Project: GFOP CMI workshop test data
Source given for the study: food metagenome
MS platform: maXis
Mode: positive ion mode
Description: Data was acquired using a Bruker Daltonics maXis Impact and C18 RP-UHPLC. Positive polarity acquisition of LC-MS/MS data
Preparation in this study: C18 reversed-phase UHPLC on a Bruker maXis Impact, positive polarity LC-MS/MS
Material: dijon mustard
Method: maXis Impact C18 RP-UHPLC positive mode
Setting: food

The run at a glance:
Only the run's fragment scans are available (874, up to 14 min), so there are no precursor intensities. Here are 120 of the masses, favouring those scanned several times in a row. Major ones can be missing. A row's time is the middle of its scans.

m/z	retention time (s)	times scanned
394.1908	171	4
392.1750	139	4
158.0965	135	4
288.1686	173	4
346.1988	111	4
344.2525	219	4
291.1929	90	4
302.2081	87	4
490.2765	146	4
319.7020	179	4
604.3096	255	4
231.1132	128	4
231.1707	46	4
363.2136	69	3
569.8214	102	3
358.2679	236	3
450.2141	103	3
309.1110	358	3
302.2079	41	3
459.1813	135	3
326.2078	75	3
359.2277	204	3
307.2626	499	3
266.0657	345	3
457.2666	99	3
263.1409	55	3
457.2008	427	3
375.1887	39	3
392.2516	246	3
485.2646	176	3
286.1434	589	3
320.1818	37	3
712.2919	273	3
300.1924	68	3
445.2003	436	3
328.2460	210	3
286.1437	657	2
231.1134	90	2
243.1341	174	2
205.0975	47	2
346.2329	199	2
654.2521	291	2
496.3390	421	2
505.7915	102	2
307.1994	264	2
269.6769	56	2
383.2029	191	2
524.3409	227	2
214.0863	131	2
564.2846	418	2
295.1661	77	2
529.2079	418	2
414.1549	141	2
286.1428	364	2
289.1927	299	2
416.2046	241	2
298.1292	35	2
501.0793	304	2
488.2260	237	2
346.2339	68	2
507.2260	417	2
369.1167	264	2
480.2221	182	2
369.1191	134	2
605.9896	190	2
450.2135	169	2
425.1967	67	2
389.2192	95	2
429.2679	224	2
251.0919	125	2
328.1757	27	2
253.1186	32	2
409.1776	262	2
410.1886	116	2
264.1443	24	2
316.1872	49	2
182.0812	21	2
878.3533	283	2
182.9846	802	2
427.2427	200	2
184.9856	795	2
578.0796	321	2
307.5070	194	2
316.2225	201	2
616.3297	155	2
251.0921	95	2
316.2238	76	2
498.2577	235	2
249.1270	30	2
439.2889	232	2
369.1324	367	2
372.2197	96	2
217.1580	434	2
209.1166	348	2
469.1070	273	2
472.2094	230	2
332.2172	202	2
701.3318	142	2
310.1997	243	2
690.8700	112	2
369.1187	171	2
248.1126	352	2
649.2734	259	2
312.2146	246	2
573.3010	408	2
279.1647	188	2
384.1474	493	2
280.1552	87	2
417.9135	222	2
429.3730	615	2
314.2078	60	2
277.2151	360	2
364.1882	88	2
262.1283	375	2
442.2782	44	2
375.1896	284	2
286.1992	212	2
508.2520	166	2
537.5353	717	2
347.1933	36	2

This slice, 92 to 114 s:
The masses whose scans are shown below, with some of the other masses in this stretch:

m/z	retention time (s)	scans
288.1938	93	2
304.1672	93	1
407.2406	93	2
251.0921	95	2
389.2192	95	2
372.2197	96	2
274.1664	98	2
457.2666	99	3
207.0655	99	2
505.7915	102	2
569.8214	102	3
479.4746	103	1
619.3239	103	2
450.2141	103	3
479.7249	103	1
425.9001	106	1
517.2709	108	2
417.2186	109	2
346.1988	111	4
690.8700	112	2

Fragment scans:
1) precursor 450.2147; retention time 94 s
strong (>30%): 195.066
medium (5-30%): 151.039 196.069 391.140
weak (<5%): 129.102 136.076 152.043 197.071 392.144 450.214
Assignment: Likely formula C23H32NO8 ([M]+, ion C23H32NO8+). Class: Benzene and substituted derivatives.
Fragment ions: 151.039 = C8H7O3+; 195.066 = C10H11O4+; 391.140 = C20H23O8+; 450.214 = precursor
Chance of each structure for C23H32NO8 [M]+: COc1cc(C(O)C(CO)Oc2ccc(C(=O)OCC[N+](C)(C)C)cc2OC)ccc1O (in silico) 20%; other 80%

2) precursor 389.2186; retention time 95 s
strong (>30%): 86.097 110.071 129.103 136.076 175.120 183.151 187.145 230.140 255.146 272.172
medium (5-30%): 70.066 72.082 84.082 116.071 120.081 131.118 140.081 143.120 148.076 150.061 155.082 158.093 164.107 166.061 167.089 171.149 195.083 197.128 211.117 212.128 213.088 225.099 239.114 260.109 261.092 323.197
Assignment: Fragments with one fitting formula: 116.071 C5H10NO2+, 86.097 C5H12N+, 84.082 C5H10N+, 72.082 C4H10N+, 70.066 C4H8N+. Commonly read as 86.097 (leucine or isoleucine immonium), 84.082 (lysine or pipecolate immonium), 70.066 (proline immonium), though other structures fit. Ranked ion formulas (unconfirmed): C20H29N4O4+ 0.09. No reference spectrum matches.

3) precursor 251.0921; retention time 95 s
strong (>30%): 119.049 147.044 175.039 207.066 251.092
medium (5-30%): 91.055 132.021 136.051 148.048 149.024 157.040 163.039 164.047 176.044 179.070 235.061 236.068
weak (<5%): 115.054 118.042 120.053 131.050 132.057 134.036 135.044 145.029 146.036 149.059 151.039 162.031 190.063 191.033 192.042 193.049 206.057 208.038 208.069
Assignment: Ion formula C13H15O5+; adduct and structure open. Class: Cinnamic acids and derivatives.
Fragment ions: 91.055 = C7H7+; 119.049 = C8H7O+; 135.044 = C8H7O2+; 147.044 = C9H7O2+; 149.024 = C8H5O3+; 163.039 = C9H7O3+; 175.039 = C10H7O3+; 179.070 = C10H11O3+; 207.066 = C11H11O4+; 235.061 = C12H11O5+; 251.092 = precursor

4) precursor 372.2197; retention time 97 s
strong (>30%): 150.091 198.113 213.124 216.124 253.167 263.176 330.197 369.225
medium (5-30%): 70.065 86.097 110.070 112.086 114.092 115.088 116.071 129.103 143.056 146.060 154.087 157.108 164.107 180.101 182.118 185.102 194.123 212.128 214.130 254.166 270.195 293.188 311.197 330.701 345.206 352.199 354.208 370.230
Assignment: Ion formula probably C16H30N5O5+. The call may need more than this one scan.
Fragment ions: 70.065 = C4H8N+; 86.097 = C5H12N+; 110.070 = C5H8N3+; 112.086 = C5H10N3+; 114.092 = C6H12NO+; 115.088 = C5H11N2O+; 116.071 = C5H10NO2+; 129.103 = C6H13N2O+; 143.056 = C4H7N4O2+; 146.060 = C9H8NO+; 150.091 = C9H12NO+; 154.087 = C8H12NO2+; 157.108 = C6H13N4O+; 164.107 = C10H14NO+; 180.101 = C10H14NO2+; 182.118 = C10H16NO2+; 185.102 = C7H13N4O2+; 194.123 = C5H16N5O3+; 198.113 = C10H16NO3+; 212.128 = C11H18NO3+; 213.124 = C10H17N2O3+; 216.124 = C10H18NO4+; 253.167 = C12H21N4O2+; 263.176 = C15H23N2O2+; 270.195 = C12H24N5O2+
Chance of each structure for C16H29N5O5 [M+H]+: CC(N)C(=O)NCC(=O)N1CCCC1C(=O)NC(CCCCN)C(=O)O (in silico) 12%; other 88%

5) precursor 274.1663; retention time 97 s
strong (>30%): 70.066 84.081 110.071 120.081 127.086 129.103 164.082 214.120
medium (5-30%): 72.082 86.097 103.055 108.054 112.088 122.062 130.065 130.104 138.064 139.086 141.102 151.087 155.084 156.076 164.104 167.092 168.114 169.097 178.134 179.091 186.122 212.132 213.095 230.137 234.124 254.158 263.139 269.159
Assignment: Neutral losses: HF to 254.158. Fragments with one fitting formula: 86.097 C5H12N+, 84.081 C5H10N+, 72.082 C4H10N+, 70.066 C4H8N+. Commonly read as 86.097 (leucine or isoleucine immonium), 84.081 (lysine or pipecolate immonium), 70.066 (proline immonium), though other structures fit. No confident formula. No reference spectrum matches.

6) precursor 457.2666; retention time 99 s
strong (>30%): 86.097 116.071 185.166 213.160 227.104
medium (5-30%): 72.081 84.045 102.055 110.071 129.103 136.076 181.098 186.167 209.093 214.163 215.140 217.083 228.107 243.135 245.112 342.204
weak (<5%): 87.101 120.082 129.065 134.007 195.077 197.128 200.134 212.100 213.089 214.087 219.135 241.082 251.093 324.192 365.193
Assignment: Likely formula C21H36N4O7 ([M+H]+, ion C21H37N4O7+).
Fragment ions: 72.081 = C4H10N+; 84.045 = C4H6NO+; 86.097 = C5H12N+; 102.055 = C4H8NO2+; 110.071 = C5H8N3+; 116.071 = C5H10NO2+; 129.103 = C6H13N2O+; 136.076 = C8H10NO+; 181.098 = C9H13N2O2+; 185.166 = C10H21N2O+; 209.093 = C10H13N2O3+; 213.160 = C11H21N2O2+; 214.087 = C13H12NO2+; 245.112 = C10H17N2O5+
Chance of each structure for C21H36N4O7 [M+H]+: CC(C)CC(NC(=O)C(N)C(C)C)C(=O)NC(CCC(=O)O)C(=O)N1CCCC1C(=O)O (in silico) 8%; CCC(C)C(NC(=O)C(N)C(C)C)C(=O)NC(CCC(=O)O)C(=O)N1CCCC1C(=O)O (in silico) 5%; other 87%

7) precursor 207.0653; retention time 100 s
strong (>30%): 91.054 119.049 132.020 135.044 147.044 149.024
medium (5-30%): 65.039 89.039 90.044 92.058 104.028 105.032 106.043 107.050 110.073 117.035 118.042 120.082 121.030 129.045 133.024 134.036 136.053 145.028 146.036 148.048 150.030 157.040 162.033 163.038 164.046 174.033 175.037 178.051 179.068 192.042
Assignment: Ion formula C11H11O4+; adduct and structure open. Class: Cinnamic acids and derivatives.
Fragment ions: 65.039 = C5H5+; 89.039 = C7H5+; 91.054 = C7H7+; 105.032 = C7H5O+; 107.050 = C7H7O+; 119.049 = C8H7O+; 135.044 = C8H7O2+; 145.028 = C9H5O2+; 147.044 = C9H7O2+; 149.024 = C8H5O3+; 163.038 = C9H7O3+; 175.037 = C10H7O3+; 179.068 = C10H11O3+

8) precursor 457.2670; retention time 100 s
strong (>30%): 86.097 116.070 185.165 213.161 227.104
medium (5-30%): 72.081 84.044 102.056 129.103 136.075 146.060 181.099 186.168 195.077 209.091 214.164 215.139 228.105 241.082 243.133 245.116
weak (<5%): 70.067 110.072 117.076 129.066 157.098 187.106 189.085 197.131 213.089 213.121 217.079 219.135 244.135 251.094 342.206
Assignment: Likely formula C21H36N4O7 ([M+H]+, ion C21H37N4O7+).
Fragment ions: 72.081 = C4H10N+; 84.044 = C4H6NO+; 86.097 = C5H12N+; 102.056 = C4H8NO2+; 110.072 = C5H8N3+; 116.070 = C5H10NO2+; 129.103 = C6H13N2O+; 136.075 = C8H10NO+; 146.060 = C9H8NO+; 181.099 = C14H13+; 185.165 = C10H21N2O+; 195.077 = C9H11N2O3+; 209.091 = C10H13N2O3+; 213.161 = C11H21N2O2+; 215.139 = C10H19N2O3+; 241.082 = C10H13N2O5+; 243.133 = C11H19N2O4+; 245.116 = C15H17O3+; 251.094 = C14H11N4O+
Chance of each structure for C21H36N4O7 [M+H]+: CC(C)CC(NC(=O)C(N)C(C)C)C(=O)NC(CCC(=O)O)C(=O)N1CCCC1C(=O)O (in silico) 8%; CCC(C)C(NC(=O)C(N)C(C)C)C(=O)NC(CCC(=O)O)C(=O)N1CCCC1C(=O)O (in silico) 5%; other 87%

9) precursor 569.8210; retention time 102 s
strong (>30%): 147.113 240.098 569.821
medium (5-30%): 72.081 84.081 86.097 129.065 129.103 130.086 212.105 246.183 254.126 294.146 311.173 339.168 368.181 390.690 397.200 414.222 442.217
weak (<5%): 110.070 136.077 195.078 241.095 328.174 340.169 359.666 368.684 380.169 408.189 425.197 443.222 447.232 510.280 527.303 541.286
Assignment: Fragments with one fitting formula: 86.097 C5H12N+, 84.081 C5H10N+, 72.081 C4H10N+. Commonly read as 86.097 (leucine or isoleucine immonium), 84.081 (lysine or pipecolate immonium), though other structures fit. No confident formula. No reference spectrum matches.

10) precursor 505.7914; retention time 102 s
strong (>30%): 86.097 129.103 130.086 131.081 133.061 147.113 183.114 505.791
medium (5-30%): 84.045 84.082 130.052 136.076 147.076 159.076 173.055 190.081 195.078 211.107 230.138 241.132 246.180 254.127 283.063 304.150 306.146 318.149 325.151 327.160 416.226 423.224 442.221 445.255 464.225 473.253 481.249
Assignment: Fragments with one fitting formula: 86.097 C5H12N+, 84.082 C5H10N+, 84.045 C4H6NO+. Commonly read as 86.097 (leucine or isoleucine immonium), 84.082 (lysine or pipecolate immonium), 84.045 (glutamate or glutamine fragment), though other structures fit. No confident formula. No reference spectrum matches.

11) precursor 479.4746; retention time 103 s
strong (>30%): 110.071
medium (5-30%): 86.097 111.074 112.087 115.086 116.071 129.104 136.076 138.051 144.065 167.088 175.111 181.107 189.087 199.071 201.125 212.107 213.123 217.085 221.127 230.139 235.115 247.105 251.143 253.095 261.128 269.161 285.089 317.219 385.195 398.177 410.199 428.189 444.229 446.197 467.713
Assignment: Fragments with one fitting formula: 129.104 C6H13N2O+, 116.071 C5H10NO2+, 115.086 C5H11N2O+, 86.097 C5H12N+. Commonly read as 86.097 (leucine or isoleucine immonium), though other structures fit. No confident formula. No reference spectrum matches.

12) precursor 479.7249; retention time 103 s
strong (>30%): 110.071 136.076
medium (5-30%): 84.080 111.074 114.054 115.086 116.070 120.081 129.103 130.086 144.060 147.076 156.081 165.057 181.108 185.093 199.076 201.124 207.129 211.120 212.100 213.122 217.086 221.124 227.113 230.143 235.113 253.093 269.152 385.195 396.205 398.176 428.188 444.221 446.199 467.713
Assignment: Fragments with one fitting formula: 116.070 C5H10NO2+, 115.086 C5H11N2O+, 84.080 C5H10N+. No confident formula. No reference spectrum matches.

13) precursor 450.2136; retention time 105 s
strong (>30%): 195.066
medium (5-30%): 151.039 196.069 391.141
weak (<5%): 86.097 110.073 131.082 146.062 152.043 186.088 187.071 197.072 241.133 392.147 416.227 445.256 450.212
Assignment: Likely formula C23H32NO8 ([M]+, ion C23H32NO8+). Class: Benzene and substituted derivatives.
Fragment ions: 151.039 = C8H7O3+; 195.066 = C10H11O4+; 391.141 = C20H23O8+; 450.212 = precursor
Chance of each structure for C23H32NO8 [M]+: COc1cc(C(O)C(CO)Oc2ccc(C(=O)OCC[N+](C)(C)C)cc2OC)ccc1O (in silico) 20%; other 80%

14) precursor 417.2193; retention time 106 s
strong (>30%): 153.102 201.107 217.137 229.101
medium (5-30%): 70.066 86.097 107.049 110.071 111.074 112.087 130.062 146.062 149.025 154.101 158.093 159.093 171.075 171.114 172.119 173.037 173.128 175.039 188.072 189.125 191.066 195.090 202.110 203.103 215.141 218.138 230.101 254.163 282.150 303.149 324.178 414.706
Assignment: Likely formula C18H32N4O5S ([M+H]+, ion C18H33N4O5S+). A better scan would help confirm this.
Fragment ions: 70.066 = C4H8N+; 86.097 = C5H12N+; 107.049 = C7H7O+; 110.071 = C5H8N3+; 112.087 = C5H10N3+; 130.062 = C4H8N3O2+; 149.025 = C5H9O3S+; 153.102 = C8H13N2O+; 158.093 = C6H12N3O2+; 171.075 = C7H11N2O3+; 171.114 = C8H15N2O2+; 173.128 = C8H17N2O2+; 175.039 = C10H7O3+; 191.066 = C6H11N2O5+; 201.107 = C9H17N2OS+; 203.103 = C8H15N2O4+; 217.137 = C10H21N2OS+; 254.163 = C16H20N3+; 324.178 = C17H26NO5+

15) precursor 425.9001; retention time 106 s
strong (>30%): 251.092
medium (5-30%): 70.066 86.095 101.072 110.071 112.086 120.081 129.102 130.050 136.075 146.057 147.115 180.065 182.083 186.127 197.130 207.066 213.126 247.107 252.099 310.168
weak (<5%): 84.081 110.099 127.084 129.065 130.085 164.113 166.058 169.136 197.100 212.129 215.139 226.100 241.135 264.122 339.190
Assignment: Fragments with one fitting formula: 101.072 C4H9N2O+, 86.095 C5H12N+, 70.066 C4H8N+. No confident formula. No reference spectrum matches.

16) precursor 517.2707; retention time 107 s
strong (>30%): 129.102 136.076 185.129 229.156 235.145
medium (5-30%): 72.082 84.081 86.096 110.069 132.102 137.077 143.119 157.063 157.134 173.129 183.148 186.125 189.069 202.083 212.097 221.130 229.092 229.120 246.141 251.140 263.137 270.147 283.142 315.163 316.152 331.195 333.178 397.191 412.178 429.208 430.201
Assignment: Fragments with one fitting formula: 86.096 C5H12N+, 84.081 C5H10N+, 72.082 C4H10N+. No confident formula. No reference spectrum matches.

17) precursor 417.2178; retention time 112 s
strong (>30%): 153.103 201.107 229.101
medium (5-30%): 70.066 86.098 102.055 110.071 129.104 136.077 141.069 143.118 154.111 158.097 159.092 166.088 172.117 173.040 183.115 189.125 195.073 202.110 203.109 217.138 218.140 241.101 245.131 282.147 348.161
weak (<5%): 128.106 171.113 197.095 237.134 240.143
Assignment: Likely formula C18H32N4O5S ([M+H]+, ion C18H33N4O5S+).
Fragment ions: 70.066 = C4H8N+; 86.098 = C5H12N+; 102.055 = C4H8NO2+; 110.071 = C5H8N3+; 128.106 = C7H14NO+; 129.104 = C6H13N2O+; 136.077 = C8H10NO+; 141.069 = C11H9+; 143.118 = C7H15N2O+; 153.103 = C8H13N2O+; 158.097 = C11H12N+; 159.092 = C10H11N2+; 171.113 = C8H15N2O2+; 172.117 = C9H18NS+; 183.115 = C14H15+; 195.073 = C4H11N4O5+; 201.107 = C9H17N2OS+; 217.138 = C10H21N2OS+; 237.134 = C11H17N4O2+; 240.143 = C13H22NOS+; 245.131 = C11H21N2O2S+

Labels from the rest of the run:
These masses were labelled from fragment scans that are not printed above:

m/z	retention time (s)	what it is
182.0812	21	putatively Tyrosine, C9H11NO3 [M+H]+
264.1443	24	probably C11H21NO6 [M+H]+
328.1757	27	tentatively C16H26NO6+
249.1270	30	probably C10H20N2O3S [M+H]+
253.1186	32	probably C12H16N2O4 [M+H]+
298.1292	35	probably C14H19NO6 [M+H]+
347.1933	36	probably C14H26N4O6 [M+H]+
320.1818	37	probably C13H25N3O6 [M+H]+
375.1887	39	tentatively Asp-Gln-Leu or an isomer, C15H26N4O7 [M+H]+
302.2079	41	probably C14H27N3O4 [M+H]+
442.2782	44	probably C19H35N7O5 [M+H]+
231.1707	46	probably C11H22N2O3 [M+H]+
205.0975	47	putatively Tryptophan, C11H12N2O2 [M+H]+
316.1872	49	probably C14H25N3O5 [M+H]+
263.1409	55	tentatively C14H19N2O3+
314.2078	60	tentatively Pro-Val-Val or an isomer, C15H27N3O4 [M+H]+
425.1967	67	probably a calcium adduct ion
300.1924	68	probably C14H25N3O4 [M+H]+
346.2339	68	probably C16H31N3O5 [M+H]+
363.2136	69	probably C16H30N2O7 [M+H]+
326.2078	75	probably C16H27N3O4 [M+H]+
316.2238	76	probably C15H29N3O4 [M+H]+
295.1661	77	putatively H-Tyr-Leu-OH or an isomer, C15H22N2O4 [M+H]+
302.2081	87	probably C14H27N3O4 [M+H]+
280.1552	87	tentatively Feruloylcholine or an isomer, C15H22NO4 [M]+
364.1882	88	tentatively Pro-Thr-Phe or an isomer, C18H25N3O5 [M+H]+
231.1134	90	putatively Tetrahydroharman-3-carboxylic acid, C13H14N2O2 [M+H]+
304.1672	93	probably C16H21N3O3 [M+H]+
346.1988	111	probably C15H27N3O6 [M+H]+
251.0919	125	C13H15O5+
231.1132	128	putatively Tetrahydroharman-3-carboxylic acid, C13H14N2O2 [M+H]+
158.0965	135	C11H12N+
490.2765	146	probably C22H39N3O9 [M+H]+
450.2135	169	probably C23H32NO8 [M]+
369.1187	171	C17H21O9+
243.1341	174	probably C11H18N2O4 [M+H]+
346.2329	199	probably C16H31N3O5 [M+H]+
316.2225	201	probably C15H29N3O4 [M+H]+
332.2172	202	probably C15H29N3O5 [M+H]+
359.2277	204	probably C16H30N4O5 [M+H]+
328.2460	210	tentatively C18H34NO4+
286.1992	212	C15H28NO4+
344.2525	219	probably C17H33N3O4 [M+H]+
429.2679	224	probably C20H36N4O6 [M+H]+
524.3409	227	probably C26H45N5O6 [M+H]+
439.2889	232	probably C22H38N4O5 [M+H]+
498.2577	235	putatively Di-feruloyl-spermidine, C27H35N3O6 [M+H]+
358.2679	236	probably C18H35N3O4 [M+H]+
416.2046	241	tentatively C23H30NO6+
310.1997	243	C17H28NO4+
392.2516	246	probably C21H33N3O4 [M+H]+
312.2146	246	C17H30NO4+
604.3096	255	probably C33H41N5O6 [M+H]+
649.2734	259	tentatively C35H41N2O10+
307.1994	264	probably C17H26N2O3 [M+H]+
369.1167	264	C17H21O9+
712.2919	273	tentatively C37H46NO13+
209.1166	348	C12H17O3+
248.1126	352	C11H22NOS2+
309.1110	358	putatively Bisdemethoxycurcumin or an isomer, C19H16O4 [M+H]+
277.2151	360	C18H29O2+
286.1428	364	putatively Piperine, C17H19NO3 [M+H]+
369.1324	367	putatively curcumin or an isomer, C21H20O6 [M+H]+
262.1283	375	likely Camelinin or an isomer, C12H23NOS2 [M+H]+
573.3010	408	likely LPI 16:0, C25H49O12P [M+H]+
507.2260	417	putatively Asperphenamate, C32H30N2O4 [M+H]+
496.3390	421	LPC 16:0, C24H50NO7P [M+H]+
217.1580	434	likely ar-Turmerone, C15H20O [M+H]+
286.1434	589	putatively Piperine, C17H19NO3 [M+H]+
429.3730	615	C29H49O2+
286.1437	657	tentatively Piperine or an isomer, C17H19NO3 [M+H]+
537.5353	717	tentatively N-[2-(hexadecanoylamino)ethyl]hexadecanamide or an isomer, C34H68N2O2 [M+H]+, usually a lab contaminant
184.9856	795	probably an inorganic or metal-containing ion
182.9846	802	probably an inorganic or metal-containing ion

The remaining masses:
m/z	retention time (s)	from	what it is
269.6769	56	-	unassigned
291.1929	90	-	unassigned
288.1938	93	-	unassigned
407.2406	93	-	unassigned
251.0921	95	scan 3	C13H15O5+
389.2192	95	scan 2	unassigned
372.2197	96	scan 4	tentatively C16H30N5O5+
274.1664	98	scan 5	unassigned
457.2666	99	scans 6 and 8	probably C21H36N4O7 [M+H]+
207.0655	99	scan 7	C11H11O4+
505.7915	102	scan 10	unassigned
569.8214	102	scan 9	unassigned
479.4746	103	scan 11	unassigned
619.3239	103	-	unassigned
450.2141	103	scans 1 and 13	probably C23H32NO8 [M]+
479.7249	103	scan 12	unassigned
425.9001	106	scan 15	unassigned
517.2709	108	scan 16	unassigned
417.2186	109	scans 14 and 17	probably C18H32N4O5S [M+H]+
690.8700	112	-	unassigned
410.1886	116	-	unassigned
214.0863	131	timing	probably [M+H-NH3]+ of the molecule that gives 231.1132 (putatively Tetrahydroharman-3-carboxylic acid)
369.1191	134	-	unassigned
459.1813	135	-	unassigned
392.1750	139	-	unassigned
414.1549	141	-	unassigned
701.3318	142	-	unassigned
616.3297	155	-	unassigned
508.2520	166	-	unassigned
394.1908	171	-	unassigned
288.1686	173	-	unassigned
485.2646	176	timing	probably [2M+H]+ of the molecule that gives 243.1341 (C11H18N2O4)
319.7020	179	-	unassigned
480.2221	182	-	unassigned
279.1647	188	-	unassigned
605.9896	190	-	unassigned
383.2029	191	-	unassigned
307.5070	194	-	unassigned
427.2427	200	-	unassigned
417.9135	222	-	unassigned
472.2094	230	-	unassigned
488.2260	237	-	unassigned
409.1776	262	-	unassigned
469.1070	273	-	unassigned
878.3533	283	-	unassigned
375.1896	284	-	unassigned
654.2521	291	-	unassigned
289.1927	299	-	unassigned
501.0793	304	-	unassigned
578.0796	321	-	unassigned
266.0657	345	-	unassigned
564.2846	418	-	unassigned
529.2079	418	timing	probably [M+Na]+ of the molecule that gives 507.2260 (putatively Asperphenamate)
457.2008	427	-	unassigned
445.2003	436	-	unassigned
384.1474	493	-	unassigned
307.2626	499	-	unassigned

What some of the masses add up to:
- At 128 s, 2 masses probably come from one molecule, putatively Tetrahydroharman-3-carboxylic acid (C13H14N2O2): 231.1132 [M+H]+ and 214.0863 [M+H-NH3]+.
- At 174 s, 2 masses probably come from one molecule, C11H18N2O4: 243.1341 [M+H]+ and 485.2646 [2M+H]+.
- At 417 s, 2 masses probably come from one molecule, putatively Asperphenamate (C32H30N2O4): 507.2260 [M+H]+ and 529.2079 [M+Na]+.